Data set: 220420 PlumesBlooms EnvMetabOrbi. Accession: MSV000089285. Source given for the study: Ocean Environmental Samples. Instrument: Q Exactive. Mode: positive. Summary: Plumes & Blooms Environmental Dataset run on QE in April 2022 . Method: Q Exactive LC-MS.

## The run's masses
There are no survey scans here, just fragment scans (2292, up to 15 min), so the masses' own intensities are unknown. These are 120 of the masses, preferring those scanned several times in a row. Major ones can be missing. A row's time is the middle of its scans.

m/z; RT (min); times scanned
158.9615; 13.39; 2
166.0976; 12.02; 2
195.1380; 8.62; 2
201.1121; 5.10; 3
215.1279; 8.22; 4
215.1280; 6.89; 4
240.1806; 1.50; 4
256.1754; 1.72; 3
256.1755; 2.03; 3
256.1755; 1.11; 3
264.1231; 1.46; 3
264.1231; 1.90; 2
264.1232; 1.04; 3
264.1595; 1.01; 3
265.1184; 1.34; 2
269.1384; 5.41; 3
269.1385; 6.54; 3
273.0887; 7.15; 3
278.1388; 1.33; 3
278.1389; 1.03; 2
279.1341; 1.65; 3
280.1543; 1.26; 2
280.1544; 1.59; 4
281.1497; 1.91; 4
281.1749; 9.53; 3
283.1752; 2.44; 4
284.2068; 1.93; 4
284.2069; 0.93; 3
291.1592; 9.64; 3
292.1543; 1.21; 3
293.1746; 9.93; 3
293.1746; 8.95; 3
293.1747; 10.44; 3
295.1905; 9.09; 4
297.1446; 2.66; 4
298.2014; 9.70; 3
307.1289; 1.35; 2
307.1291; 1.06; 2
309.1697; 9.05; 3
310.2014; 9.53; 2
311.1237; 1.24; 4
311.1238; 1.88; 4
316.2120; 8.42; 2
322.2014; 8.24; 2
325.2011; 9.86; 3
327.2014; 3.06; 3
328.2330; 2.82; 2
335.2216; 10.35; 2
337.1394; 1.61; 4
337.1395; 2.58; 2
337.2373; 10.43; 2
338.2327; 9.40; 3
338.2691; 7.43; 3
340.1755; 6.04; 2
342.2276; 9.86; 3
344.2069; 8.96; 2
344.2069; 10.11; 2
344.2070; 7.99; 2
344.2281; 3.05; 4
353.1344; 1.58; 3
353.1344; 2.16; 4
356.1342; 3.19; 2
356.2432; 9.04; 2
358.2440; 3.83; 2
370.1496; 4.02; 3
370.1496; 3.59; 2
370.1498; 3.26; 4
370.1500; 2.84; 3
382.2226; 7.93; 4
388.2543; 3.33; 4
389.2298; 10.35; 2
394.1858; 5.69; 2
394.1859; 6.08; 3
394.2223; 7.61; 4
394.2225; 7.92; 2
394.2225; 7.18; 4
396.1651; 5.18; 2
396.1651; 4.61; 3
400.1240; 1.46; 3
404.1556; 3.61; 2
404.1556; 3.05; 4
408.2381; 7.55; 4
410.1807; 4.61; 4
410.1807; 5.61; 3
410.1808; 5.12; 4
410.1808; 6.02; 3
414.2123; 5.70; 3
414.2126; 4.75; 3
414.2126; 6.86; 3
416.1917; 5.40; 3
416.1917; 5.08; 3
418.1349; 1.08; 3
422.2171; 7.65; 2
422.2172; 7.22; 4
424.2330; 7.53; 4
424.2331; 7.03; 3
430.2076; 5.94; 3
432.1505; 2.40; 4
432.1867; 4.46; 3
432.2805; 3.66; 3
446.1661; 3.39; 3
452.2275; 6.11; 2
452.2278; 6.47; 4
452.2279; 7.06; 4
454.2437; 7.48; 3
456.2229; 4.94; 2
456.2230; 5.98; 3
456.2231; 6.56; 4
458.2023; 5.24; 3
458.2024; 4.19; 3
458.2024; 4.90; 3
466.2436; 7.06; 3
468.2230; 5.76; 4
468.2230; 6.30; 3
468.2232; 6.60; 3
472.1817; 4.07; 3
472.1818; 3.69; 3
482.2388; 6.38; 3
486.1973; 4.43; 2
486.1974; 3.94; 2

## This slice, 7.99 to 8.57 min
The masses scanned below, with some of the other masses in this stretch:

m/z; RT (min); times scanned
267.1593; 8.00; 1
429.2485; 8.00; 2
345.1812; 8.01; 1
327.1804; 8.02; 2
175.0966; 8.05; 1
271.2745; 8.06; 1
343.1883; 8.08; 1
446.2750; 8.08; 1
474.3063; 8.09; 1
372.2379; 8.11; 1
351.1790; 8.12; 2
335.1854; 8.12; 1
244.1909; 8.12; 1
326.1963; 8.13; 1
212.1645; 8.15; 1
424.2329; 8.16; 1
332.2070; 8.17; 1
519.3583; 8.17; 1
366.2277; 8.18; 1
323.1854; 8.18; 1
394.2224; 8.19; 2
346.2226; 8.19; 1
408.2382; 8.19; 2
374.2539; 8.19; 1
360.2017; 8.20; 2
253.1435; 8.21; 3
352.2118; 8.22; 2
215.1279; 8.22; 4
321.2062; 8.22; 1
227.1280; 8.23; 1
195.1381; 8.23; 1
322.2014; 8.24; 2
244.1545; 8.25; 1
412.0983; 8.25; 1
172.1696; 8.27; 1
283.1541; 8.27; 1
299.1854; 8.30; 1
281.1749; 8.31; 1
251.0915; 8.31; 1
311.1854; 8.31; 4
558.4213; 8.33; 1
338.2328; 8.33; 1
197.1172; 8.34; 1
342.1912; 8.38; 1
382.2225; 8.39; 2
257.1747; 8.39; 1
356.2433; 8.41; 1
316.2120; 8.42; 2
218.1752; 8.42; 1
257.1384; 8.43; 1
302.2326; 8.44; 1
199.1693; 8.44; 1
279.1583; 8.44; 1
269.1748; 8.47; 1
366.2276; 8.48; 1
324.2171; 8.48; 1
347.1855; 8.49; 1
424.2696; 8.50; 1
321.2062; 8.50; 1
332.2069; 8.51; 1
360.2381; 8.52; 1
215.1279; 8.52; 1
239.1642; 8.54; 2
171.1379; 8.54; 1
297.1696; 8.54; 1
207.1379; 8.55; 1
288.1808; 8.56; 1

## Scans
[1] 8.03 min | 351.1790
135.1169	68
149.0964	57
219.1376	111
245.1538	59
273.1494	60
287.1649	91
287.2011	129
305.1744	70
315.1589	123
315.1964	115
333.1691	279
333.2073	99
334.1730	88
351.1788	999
Mass differences fit H2O to 333.1691, 2 H2O to 315.1589, CH2O2 to 305.1744, C5H8O4 to 219.1376. Low-mass fragments fit 149.0964 C10H13O+, 135.1169 C10H15+. Formula: undetermined. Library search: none.

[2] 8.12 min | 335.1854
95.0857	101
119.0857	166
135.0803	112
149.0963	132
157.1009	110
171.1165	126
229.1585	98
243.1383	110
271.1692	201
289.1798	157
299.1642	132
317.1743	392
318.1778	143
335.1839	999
Ion formula C19H27O5+; adduct and structure open. Estimated probability 1.00.
Annotated peaks:
- 335.1839: precursor
- 317.1743: C19H25O4+ loss of H2O
- 299.1642: C19H23O3+ loss of 2 H2O
- 289.1798: C18H25O3+ loss of CH2O2
- 271.1692: C18H23O2+ loss of CH2O2 + H2O
- 243.1383: C16H19O2+ loss of C3H8O3
- 229.1585: C16H21O+
- 171.1165: C13H15+
- 157.1009: C12H13+
- 149.0963: C10H13O+
- 135.0803: C9H11O+
- 119.0857: C9H11+
- 95.0857: C7H11+

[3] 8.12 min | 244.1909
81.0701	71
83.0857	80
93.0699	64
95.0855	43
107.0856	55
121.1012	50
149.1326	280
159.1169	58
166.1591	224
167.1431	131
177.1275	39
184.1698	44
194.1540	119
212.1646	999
Ion C13H26NO3+, likely [M+H]+ of C13H25NO3; structure open. Estimated probability 1.00. Class: Fatty Acyls.
Annotated peaks:
- 212.1646: C12H22NO2+ loss of CH4O
- 194.1540: C12H20NO+
- 184.1698: C11H22NO+ loss of C2H4O2
- 167.1431: C11H19O+ loss of C2H7NO2
- 166.1591: C11H20N+ loss of C2H6O3
- 159.1169: C12H15+
- 149.1326: C11H17+
- 121.1012: C9H13+
- 107.0856: C8H11+
- 95.0855: C7H11+
- 93.0699: C7H9+
- 83.0857: C6H11+
- 81.0701: C6H9+

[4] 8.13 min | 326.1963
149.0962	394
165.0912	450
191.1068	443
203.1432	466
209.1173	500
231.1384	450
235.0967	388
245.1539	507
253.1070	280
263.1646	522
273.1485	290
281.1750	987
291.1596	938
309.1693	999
Ion C17H28NO5+, likely [M+NH4]+ of C17H24O5; structure open. Estimated probability 0.96.
Annotated peaks:
- 309.1693: C17H25O5+ loss of NH3
- 291.1596: C17H23O4+ loss of H2O + NH3
- 281.1750: C16H25O4+ loss of CH3NO
- 273.1485: C17H21O3+ loss of 2 H2O + NH3
- 263.1646: C16H23O3+ loss of CH5NO2
- 253.1070: C13H17O5+ loss of C4H11N
- 245.1539: C16H21O2+
- 231.1384: C15H19O2+
- 209.1173: C12H17O3+
- 203.1432: C14H19O+
- 191.1068: C12H15O2+
- 165.0912: C10H13O2+
- 149.0962: C10H13O+
Candidates for C17H24O5 [M+NH4]+, with the chance of each:
- Cytosporin A, CCCCCC1=C(C=O)C2OC(C)(C)C(O)CC23OC3C1=O (0.38)
- CC(=O)C1=C(C)C2CCC(C)C3CCC4(C)OOC23C(O1)O4 (0.09)
- C=CCC1C(=O)OC2OC3(C)CCC4C(C)CCC1C24OO3 (0.05)
- none of these (0.48)

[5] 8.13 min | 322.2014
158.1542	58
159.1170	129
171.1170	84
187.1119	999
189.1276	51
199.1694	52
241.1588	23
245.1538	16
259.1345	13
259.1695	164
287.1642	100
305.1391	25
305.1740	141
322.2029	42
Ion formula C18H28NO4+; adduct and structure open. Estimated probability 1.00.
Annotated peaks:
- 322.2029: precursor
- 305.1740: C18H25O4+ loss of NH3
- 287.1642: C18H23O3+ loss of H2O + NH3
- 259.1695: C17H23O2+ loss of CH5NO2
- 199.1694: C12H23O2+
- 189.1276: C13H17O+
- 187.1119: C13H15O+
- 171.1170: C13H15+
- 159.1170: C12H15+
- 158.1542: C9H20NO+

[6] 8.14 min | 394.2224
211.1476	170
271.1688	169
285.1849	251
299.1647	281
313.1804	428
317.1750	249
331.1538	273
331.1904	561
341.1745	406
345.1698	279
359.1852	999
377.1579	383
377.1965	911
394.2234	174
Ion C21H32NO6+, likely [M+NH4]+ of C21H28O6; structure open. Estimated probability 0.97.
Annotated peaks:
- 394.2234: precursor
- 377.1965: C21H29O6+ loss of NH3
- 359.1852: C21H27O5+ loss of H2O + NH3
- 345.1698: C20H25O5+
- 341.1745: C21H25O4+ loss of 2 H2O + NH3
- 331.1904: C20H27O4+ loss of CH5NO2
- 331.1538: C19H23O5+
- 317.1750: C19H25O4+ loss of C2H7NO2
- 313.1804: C20H25O3+
- 299.1647: C19H23O3+
- 285.1849: C19H25O2+
- 271.1688: C18H23O2+
- 211.1476: C16H19+

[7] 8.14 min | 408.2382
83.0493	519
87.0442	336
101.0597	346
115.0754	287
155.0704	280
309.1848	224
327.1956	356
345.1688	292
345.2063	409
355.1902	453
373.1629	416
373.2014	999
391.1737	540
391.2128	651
Ion C22H34NO6+, likely [M+NH4]+ of C22H30O6; structure open. Estimated probability 0.93.
Annotated peaks:
- 391.2128: C22H31O6+ loss of NH3
- 373.2014: C22H29O5+ loss of H2O + NH3
- 355.1902: C22H27O4+ loss of 2 H2O + NH3
- 345.2063: C21H29O4+ loss of CH5NO2
- 327.1956: C21H27O3+
- 309.1848: C21H25O2+
- 155.0704: C8H11O3+
- 115.0754: C6H11O2+
- 101.0597: C5H9O2+
- 87.0442: C4H7O2+
- 83.0493: C5H7O+

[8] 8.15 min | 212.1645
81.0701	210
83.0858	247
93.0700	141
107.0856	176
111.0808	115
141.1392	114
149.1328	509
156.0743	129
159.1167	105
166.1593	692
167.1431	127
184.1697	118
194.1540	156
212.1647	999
Ion formula C12H22NO2+; adduct and structure open. Estimated probability 1.00.
Annotated peaks:
- 212.1647: precursor
- 194.1540: C12H20NO+ loss of H2O
- 184.1697: C11H22NO+ loss of CO
- 167.1431: C11H19O+ loss of CH3NO
- 166.1593: C11H20N+ loss of CH2O2
- 159.1167: C12H15+ loss of 2 H2O + NH3
- 149.1328: C11H17+ loss of CH5NO2
- 111.0808: C7H11O+
- 107.0856: C8H11+
- 93.0700: C7H9+
- 83.0858: C6H11+
- 81.0701: C6H9+

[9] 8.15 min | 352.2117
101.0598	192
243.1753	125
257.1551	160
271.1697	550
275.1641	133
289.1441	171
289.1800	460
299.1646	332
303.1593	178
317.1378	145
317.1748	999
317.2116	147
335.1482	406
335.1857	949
Ion C19H30NO5+, likely [M+NH4]+ of C19H26O5; structure open. Estimated probability 0.96.
Annotated peaks:
- 335.1857: C19H27O5+ loss of NH3
- 317.1748: C19H25O4+ loss of H2O + NH3
- 303.1593: C18H23O4+
- 299.1646: C19H23O3+ loss of 2 H2O + NH3
- 289.1800: C18H25O3+ loss of CH5NO2
- 289.1441: C17H21O4+
- 275.1641: C17H23O3+ loss of C2H7NO2
- 271.1697: C18H23O2+
- 243.1753: C17H23O+
- 101.0598: C5H9O2+

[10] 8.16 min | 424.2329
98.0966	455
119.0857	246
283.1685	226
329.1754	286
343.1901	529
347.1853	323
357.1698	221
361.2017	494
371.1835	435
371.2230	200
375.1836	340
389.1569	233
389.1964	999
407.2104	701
Ion formula C22H34NO7+; adduct and structure open. Estimated probability 1.00.
Annotated peaks:
- 389.1964: C22H29O6+ loss of H2O + NH3
- 361.2017: C21H29O5+ loss of CH5NO2
- 357.1698: C21H25O5+
- 347.1853: C20H27O5+ loss of C2H7NO2
- 343.1901: C21H27O4+
- 329.1754: C20H25O4+
- 119.0857: C9H11+

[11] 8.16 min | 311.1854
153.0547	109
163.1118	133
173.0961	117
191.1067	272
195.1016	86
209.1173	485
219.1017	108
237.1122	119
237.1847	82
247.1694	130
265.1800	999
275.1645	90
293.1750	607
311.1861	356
Ion formula C17H27O5+; adduct and structure open. Estimated probability 1.00.
Annotated peaks:
- 311.1861: precursor
- 293.1750: C17H25O4+ loss of H2O
- 275.1645: C17H23O3+ loss of 2 H2O
- 265.1800: C16H25O3+ loss of CH2O2
- 247.1694: C16H23O2+ loss of CH2O2 + H2O
- 237.1847: C15H25O2+ loss of C2H2O3
- 237.1122: C13H17O4+ loss of C4H10O
- 209.1173: C12H17O3+
- 195.1016: C11H15O3+
- 191.1067: C12H15O2+
- 163.1118: C11H15O+
- 153.0547: C8H9O3+

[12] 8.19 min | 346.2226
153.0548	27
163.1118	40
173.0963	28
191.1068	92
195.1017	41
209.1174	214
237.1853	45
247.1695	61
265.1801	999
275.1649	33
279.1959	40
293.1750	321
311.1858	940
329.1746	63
Ion C17H32NO6+, likely [M+NH4]+ of C17H28O6; structure open. Estimated probability 0.99.
Annotated peaks:
- 311.1858: C17H27O5+ loss of H2O + NH3
- 293.1750: C17H25O4+ loss of 2 H2O + NH3
- 265.1801: C16H25O3+
- 247.1695: C16H23O2+
- 237.1853: C15H25O2+
- 163.1118: C11H15O+

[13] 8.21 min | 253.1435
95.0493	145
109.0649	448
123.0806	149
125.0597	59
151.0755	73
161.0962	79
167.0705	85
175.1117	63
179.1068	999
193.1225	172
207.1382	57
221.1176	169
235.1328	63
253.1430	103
Ion formula C14H21O4+; adduct and structure open. Estimated probability 1.00.
Annotated peaks:
- 253.1430: precursor
- 235.1328: C14H19O3+ loss of H2O
- 221.1176: C13H17O3+ loss of CH4O
- 207.1382: C13H19O2+ loss of CH2O2
- 193.1225: C12H17O2+ loss of C2H4O2
- 179.1068: C11H15O2+ loss of C3H6O2
- 175.1117: C12H15O+ loss of C2H6O3
- 167.0705: C9H11O3+ loss of C5H10O
- 161.0962: C11H13O+ loss of C3H8O3
- 151.0755: C9H11O2+
- 125.0597: C7H9O2+
- 123.0806: C8H11O+
- 109.0649: C7H9O+
- 95.0493: C6H7O+

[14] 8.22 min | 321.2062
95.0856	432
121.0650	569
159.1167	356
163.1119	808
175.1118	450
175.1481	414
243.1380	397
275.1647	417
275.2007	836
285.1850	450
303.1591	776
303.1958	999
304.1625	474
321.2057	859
Ion C19H29O4+, likely [M+H]+ of C19H28O4; structure open. Estimated probability 0.83.
Annotated peaks:
- 321.2057: precursor
- 303.1958: C19H27O3+ loss of H2O
- 285.1850: C19H25O2+ loss of 2 H2O
- 275.2007: C18H27O2+ loss of CH2O2
- 275.1647: C17H23O3+ loss of C2H6O
- 243.1380: C16H19O2+
- 175.1481: C13H19+
- 175.1118: C12H15O+
- 163.1119: C11H15O+
- 159.1167: C12H15+
- 121.0650: C8H9O+
- 95.0856: C7H11+

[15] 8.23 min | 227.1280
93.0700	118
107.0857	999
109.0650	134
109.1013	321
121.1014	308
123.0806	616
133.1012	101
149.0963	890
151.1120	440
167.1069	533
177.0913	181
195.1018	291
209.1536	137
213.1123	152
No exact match. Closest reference: Methyl jasmonate, CCC=CCC1C(=O)CCC1CC(=O)OC ([M+H]+ 225.1485), shifted by +1.9793 (+O -CH2). Likely C12H18O4, observed as [M+H]+. The link is tentative.
Annotated peaks:
- 195.1018: C11H15O3+ loss of CH4O
- 177.0913: C11H13O2+
- 167.1069: C10H15O2+ loss of C2H4O2
- 151.1120: C10H15O+ loss of C2H4O3
- 149.0963: C10H13O+ loss of C2H6O3
- 133.1012: C10H13+ loss of C2H6O4
- 123.0806: C8H11O+
- 121.1014: C9H13+
- 109.1013: C8H13+
- 109.0650: C7H9O+
- 107.0857: C8H11+
- 93.0700: C7H9+

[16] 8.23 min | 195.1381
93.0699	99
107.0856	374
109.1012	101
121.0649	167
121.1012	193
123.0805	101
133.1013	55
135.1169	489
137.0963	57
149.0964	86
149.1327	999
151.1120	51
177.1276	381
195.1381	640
Ion formula C12H19O2+; adduct and structure open. Estimated probability 1.00.
Annotated peaks:
- 195.1381: precursor
- 177.1276: C12H17O+ loss of H2O
- 151.1120: C10H15O+ loss of C2H4O
- 149.1327: C11H17+ loss of CH2O2
- 149.0964: C10H13O+ loss of C2H6O
- 137.0963: C9H13O+ loss of C3H6O
- 135.1169: C10H15+ loss of C2H4O2
- 133.1013: C10H13+ loss of C2H6O2
- 123.0805: C8H11O+ loss of C4H8O
- 121.1012: C9H13+ loss of C3H6O2
- 121.0649: C8H9O+ loss of C4H10O
- 109.1012: C8H13+ loss of C4H6O2
- 107.0856: C8H11+ loss of C4H8O2
- 93.0699: C7H9+

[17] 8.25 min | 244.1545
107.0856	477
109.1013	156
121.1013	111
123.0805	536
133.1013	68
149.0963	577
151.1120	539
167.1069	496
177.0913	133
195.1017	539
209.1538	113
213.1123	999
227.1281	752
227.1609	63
Comes out with scan 15, and the two masses fit one molecule, C12H18O4, as [M+H]+ there and [M+NH4]+ here. That would make the ion C12H22NO4+.
Annotated peaks:
- 227.1281: C12H19O4+ loss of NH3
- 213.1123: C11H17O4+ loss of CH5N
- 195.1017: C11H15O3+
- 177.0913: C11H13O2+
- 167.1069: C10H15O2+ loss of C2H7NO2
- 151.1120: C10H15O+ loss of C2H7NO3
- 149.0963: C10H13O+
- 133.1013: C10H13+
- 123.0805: C8H11O+
- 121.1013: C9H13+
- 109.1013: C8H13+
- 107.0856: C8H11+

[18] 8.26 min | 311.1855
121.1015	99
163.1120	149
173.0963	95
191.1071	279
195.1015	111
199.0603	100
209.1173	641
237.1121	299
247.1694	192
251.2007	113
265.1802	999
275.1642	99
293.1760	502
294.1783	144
Ion C17H27O5+, likely [M+H]+ of C17H26O5; structure open. Estimated probability 0.83.
Annotated peaks:
- 275.1642: C17H23O3+ loss of 2 H2O
- 265.1802: C16H25O3+ loss of CH2O2
- 247.1694: C16H23O2+ loss of CH2O2 + H2O
- 237.1121: C13H17O4+ loss of C4H10O
- 209.1173: C12H17O3+
- 199.0603: C9H11O5+
- 195.1015: C11H15O3+
- 191.1071: C12H15O2+
- 163.1120: C11H15O+
- 121.1015: C9H13+

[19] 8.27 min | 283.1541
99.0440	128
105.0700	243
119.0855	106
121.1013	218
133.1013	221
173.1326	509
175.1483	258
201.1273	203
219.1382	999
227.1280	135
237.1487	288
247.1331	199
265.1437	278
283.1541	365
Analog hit: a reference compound | CC(C(=O)O)=C1CCC2(C)CCC(=O)C(C)C2C1=O | [M+H]+ | delta +18.0106 | +H2O. Ion formula C15H23O5+. Treat the relationship as a lead only.
Annotated peaks:
- 283.1541: precursor
- 265.1437: C15H21O4+ loss of H2O
- 247.1331: C15H19O3+ loss of 2 H2O
- 237.1487: C14H21O3+ loss of CH2O2
- 219.1382: C14H19O2+ loss of CH2O2 + H2O
- 201.1273: C14H17O+
- 173.1326: C13H17+
- 133.1013: C10H13+
- 121.1013: C9H13+
- 119.0855: C9H11+
- 105.0700: C8H9+

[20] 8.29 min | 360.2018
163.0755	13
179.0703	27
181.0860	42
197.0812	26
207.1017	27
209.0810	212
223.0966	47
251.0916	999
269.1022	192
Tentative composition C17H30NO7+. This scan alone may not settle the call. Some main peaks are unassigned, so the spectrum may be mixed.

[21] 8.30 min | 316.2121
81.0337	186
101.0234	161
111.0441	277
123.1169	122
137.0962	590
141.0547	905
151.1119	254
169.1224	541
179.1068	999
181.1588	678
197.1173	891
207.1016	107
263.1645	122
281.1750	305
Ion C16H30NO5+, likely [M+NH4]+ of C16H26O5; structure open. Estimated probability 0.92.
Annotated peaks:
- 281.1750: C16H25O4+ loss of H2O + NH3
- 263.1645: C16H23O3+ loss of 2 H2O + NH3
- 197.1173: C11H17O3+
- 181.1588: C12H21O+
- 169.1224: C10H17O2+
- 151.1119: C10H15O+
- 141.0547: C7H9O3+
- 137.0962: C9H13O+
- 123.1169: C9H15+
- 111.0441: C6H7O2+
- 101.0234: C4H5O3+
- 81.0337: C5H5O+

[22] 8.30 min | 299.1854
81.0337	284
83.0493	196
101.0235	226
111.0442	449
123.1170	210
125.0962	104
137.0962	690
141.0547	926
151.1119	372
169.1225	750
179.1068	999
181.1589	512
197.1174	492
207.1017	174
Ion formula C16H27O5+; adduct and structure open. Estimated probability 0.97.
Annotated peaks:
- 197.1174: C11H17O3+
- 181.1589: C12H21O+
- 179.1068: C11H15O2+
- 169.1225: C10H17O2+
- 151.1119: C10H15O+
- 141.0547: C7H9O3+
- 137.0962: C9H13O+
- 125.0962: C8H13O+
- 123.1170: C9H15+
- 111.0442: C6H7O2+
- 101.0235: C4H5O3+
- 83.0493: C5H7O+
- 81.0337: C5H5O+

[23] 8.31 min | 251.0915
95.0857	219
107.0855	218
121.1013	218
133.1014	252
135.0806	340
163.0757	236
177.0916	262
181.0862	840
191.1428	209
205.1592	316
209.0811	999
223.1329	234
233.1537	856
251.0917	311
Ion formula C13H15O5+; adduct and structure open. Estimated probability 0.99.
Annotated peaks:
- 251.0917: precursor
- 209.0811: C11H13O4+ loss of C2H2O
- 181.0862: C10H13O3+ loss of C3H2O2
- 177.0916: C11H13O2+ loss of C2H2O3
- 163.0757: C10H11O2+ loss of C3H4O3
- 135.0806: C9H11O+
- 133.1014: C10H13+
- 121.1013: C9H13+
- 107.0855: C8H11+
- 95.0857: C7H11+

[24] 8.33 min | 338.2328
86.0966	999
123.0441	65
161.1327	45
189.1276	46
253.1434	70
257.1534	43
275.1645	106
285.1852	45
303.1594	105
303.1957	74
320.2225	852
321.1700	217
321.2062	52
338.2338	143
Ion formula C19H32NO4+; adduct and structure open. Estimated probability 0.99.
Annotated peaks:
- 338.2338: precursor
- 321.2062: C19H29O4+ loss of NH3
- 320.2225: C19H30NO3+ loss of H2O
- 303.1957: C19H27O3+ loss of H2O + NH3
- 285.1852: C19H25O2+ loss of 2 H2O + NH3
- 275.1645: C17H23O3+
- 257.1534: C17H21O2+
- 253.1434: C14H21O4+ loss of C5H11N
- 189.1276: C13H17O+
- 161.1327: C12H17+
- 123.0441: C7H7O2+
- 86.0966: C5H12N+

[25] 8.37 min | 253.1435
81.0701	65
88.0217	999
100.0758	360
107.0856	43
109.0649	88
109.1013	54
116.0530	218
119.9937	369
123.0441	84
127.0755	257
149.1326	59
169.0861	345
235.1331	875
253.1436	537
Ion C14H21O4+, likely [M+H]+ of C14H20O4; structure open.

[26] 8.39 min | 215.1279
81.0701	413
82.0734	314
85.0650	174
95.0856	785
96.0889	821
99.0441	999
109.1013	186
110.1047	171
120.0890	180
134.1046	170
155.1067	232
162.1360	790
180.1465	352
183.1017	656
Ion C11H19O4+, likely [M+H]+ of C11H18O4; structure open. Estimated probability 0.71.
Annotated peaks:
- 183.1017: C10H15O3+ loss of CH4O
- 155.1067: C9H15O2+ loss of C2H4O2
- 109.1013: C8H13+
- 99.0441: C5H7O2+
- 95.0856: C7H11+
- 85.0650: C5H9O+
- 81.0701: C6H9+

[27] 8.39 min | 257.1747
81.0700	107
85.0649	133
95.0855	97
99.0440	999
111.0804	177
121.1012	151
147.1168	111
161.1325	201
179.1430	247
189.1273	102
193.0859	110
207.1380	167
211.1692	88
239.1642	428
Ion formula C14H25O4+; adduct and structure open. Estimated probability 1.00.
Annotated peaks:
- 239.1642: C14H23O3+ loss of H2O
- 211.1692: C13H23O2+ loss of CH2O2
- 207.1380: C13H19O2+
- 189.1273: C13H17O+
- 179.1430: C12H19O+ loss of C2H6O3
- 161.1325: C12H17+
- 147.1168: C11H15+
- 121.1012: C9H13+
- 111.0804: C7H11O+
- 99.0440: C5H7O2+
- 95.0855: C7H11+
- 85.0649: C5H9O+
- 81.0700: C6H9+

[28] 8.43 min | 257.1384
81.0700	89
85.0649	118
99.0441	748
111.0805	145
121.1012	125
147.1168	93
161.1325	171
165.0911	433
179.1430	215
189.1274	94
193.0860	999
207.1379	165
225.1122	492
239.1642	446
Ion C13H21O5+, likely [M+H]+ of C13H20O5; structure open. Estimated probability 0.88.
Annotated peaks:
- 225.1122: C12H17O4+ loss of CH4O
- 193.0860: C11H13O3+
- 179.1430: C12H19O+ loss of CH2O4
- 165.0911: C10H13O2+ loss of C3H8O3
- 161.1325: C12H17+ loss of CH4O5
- 147.1168: C11H15+
- 121.1012: C9H13+
- 111.0805: C7H11O+
- 99.0441: C5H7O2+
- 85.0649: C5H9O+
- 81.0700: C6H9+

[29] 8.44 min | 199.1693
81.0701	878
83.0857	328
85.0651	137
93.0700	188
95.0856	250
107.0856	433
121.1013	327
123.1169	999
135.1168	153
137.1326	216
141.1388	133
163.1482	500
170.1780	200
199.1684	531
Ion formula C12H23O2+; adduct and structure open. Estimated probability 1.00.
Annotated peaks:
- 199.1684: precursor
- 163.1482: C12H19+ loss of 2 H2O
- 137.1326: C10H17+ loss of C2H6O2
- 135.1168: C10H15+
- 123.1169: C9H15+ loss of C3H8O2
- 121.1013: C9H13+
- 107.0856: C8H11+
- 95.0856: C7H11+
- 93.0700: C7H9+
- 85.0651: C5H9O+
- 83.0857: C6H11+
- 81.0701: C6H9+

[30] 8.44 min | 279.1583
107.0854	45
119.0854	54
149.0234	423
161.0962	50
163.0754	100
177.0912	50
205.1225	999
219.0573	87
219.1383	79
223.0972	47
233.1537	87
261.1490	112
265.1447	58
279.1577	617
Ion C16H23O4+, likely [M+H]+ of C16H22O4; structure open. Estimated probability 0.85.
Annotated peaks:
- 279.1577: precursor
- 261.1490: C16H21O3+ loss of H2O
- 233.1537: C15H21O2+ loss of CH2O2
- 223.0972: C12H15O4+ loss of C4H8
- 219.1383: C14H19O2+ loss of C2H4O2
- 205.1225: C13H17O2+ loss of C3H6O2
- 177.0912: C11H13O2+
- 163.0754: C10H11O2+
- 161.0962: C11H13O+
- 149.0234: C8H5O3+
- 119.0854: C9H11+
- 107.0854: C8H11+

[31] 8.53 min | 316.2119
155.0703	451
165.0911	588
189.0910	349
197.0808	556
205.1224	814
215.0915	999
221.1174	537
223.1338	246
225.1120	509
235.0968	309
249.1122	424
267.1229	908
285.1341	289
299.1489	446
Ion C16H30NO5+, likely [M+NH4]+ of C16H26O5; structure open.

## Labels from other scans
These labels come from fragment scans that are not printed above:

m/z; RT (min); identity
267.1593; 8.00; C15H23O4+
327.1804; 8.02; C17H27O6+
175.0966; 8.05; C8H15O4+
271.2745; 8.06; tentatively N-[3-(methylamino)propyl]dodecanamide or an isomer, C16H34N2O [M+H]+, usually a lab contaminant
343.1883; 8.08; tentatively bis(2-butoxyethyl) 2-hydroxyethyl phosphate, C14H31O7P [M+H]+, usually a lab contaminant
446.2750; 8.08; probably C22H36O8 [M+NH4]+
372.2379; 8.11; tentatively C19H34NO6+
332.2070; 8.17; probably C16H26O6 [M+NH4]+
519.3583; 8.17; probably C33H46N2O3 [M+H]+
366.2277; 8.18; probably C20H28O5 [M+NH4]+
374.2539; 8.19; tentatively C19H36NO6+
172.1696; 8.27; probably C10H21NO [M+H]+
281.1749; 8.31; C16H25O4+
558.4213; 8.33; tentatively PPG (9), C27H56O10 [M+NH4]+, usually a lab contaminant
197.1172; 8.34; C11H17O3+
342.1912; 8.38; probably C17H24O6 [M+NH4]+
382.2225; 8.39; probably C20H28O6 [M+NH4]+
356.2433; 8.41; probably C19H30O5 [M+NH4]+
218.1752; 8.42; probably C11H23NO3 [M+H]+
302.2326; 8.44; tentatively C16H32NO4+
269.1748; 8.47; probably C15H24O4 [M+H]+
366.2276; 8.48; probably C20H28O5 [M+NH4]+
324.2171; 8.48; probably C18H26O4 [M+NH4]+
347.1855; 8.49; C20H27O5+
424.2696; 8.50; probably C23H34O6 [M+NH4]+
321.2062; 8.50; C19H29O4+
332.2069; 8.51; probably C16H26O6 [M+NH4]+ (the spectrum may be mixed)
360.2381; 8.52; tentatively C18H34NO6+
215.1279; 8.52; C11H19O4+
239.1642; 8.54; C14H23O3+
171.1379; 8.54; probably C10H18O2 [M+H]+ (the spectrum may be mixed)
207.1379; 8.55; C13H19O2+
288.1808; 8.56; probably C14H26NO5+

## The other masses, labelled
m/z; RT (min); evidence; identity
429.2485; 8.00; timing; probably [M+H]+ of the molecule that gives 446.2750 (C22H36O8)
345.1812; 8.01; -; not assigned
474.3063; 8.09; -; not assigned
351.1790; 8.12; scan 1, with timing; probably [M+Na]+ of the molecule that gives 346.2226 (C17H28O6)
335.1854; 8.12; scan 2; C19H27O5+
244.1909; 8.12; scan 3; probably C13H25NO3 [M+H]+
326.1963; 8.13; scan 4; probably C17H24O5 [M+NH4]+
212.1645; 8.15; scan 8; C12H22NO2+
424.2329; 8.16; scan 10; C22H34NO7+
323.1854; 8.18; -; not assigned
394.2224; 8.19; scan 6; probably C21H28O6 [M+NH4]+
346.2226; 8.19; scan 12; probably C17H28O6 [M+NH4]+
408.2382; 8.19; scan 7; probably C22H30O6 [M+NH4]+
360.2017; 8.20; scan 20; tentatively C17H30NO7+ (the spectrum may be mixed)
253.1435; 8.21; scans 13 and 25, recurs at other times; probably C14H20O4 [M+H]+ (perhaps background, or a peak's tail)
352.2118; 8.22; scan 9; probably C19H26O5 [M+NH4]+
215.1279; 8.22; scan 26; probably C11H18O4 [M+H]+
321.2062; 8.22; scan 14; probably C19H28O4 [M+H]+
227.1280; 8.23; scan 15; probably C12H18O4 [M+H]+
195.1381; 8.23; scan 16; C12H19O2+
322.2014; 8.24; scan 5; C18H28NO4+
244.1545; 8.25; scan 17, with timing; probably [M+NH4]+ of the molecule that gives 227.1280 (C12H18O4)
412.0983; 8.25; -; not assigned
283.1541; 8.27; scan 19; C15H23O5+
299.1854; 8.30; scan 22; C16H27O5+
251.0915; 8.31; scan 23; C13H15O5+
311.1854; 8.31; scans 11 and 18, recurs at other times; probably C17H26O5 [M+H]+ (perhaps background, or a peak's tail)
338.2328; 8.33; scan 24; C19H32NO4+
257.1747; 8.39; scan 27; C14H25O4+
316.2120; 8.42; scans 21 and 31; probably C16H26O5 [M+NH4]+
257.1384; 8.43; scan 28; probably C13H20O5 [M+H]+
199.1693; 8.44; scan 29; C12H23O2+
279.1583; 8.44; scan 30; probably C16H22O4 [M+H]+
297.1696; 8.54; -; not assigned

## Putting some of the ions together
- At 8.08 min, 2 masses probably come from one molecule, C22H36O8: 446.2750 [M+NH4]+ and 429.2485 [M+H]+.
- At 8.19 min, 2 masses probably come from one molecule, C17H28O6: 346.2226 [M+NH4]+ and 351.1790 [M+Na]+.
- At 8.23 min, 2 masses probably come from one molecule, C12H18O4: 227.1280 [M+H]+ and 244.1545 [M+NH4]+.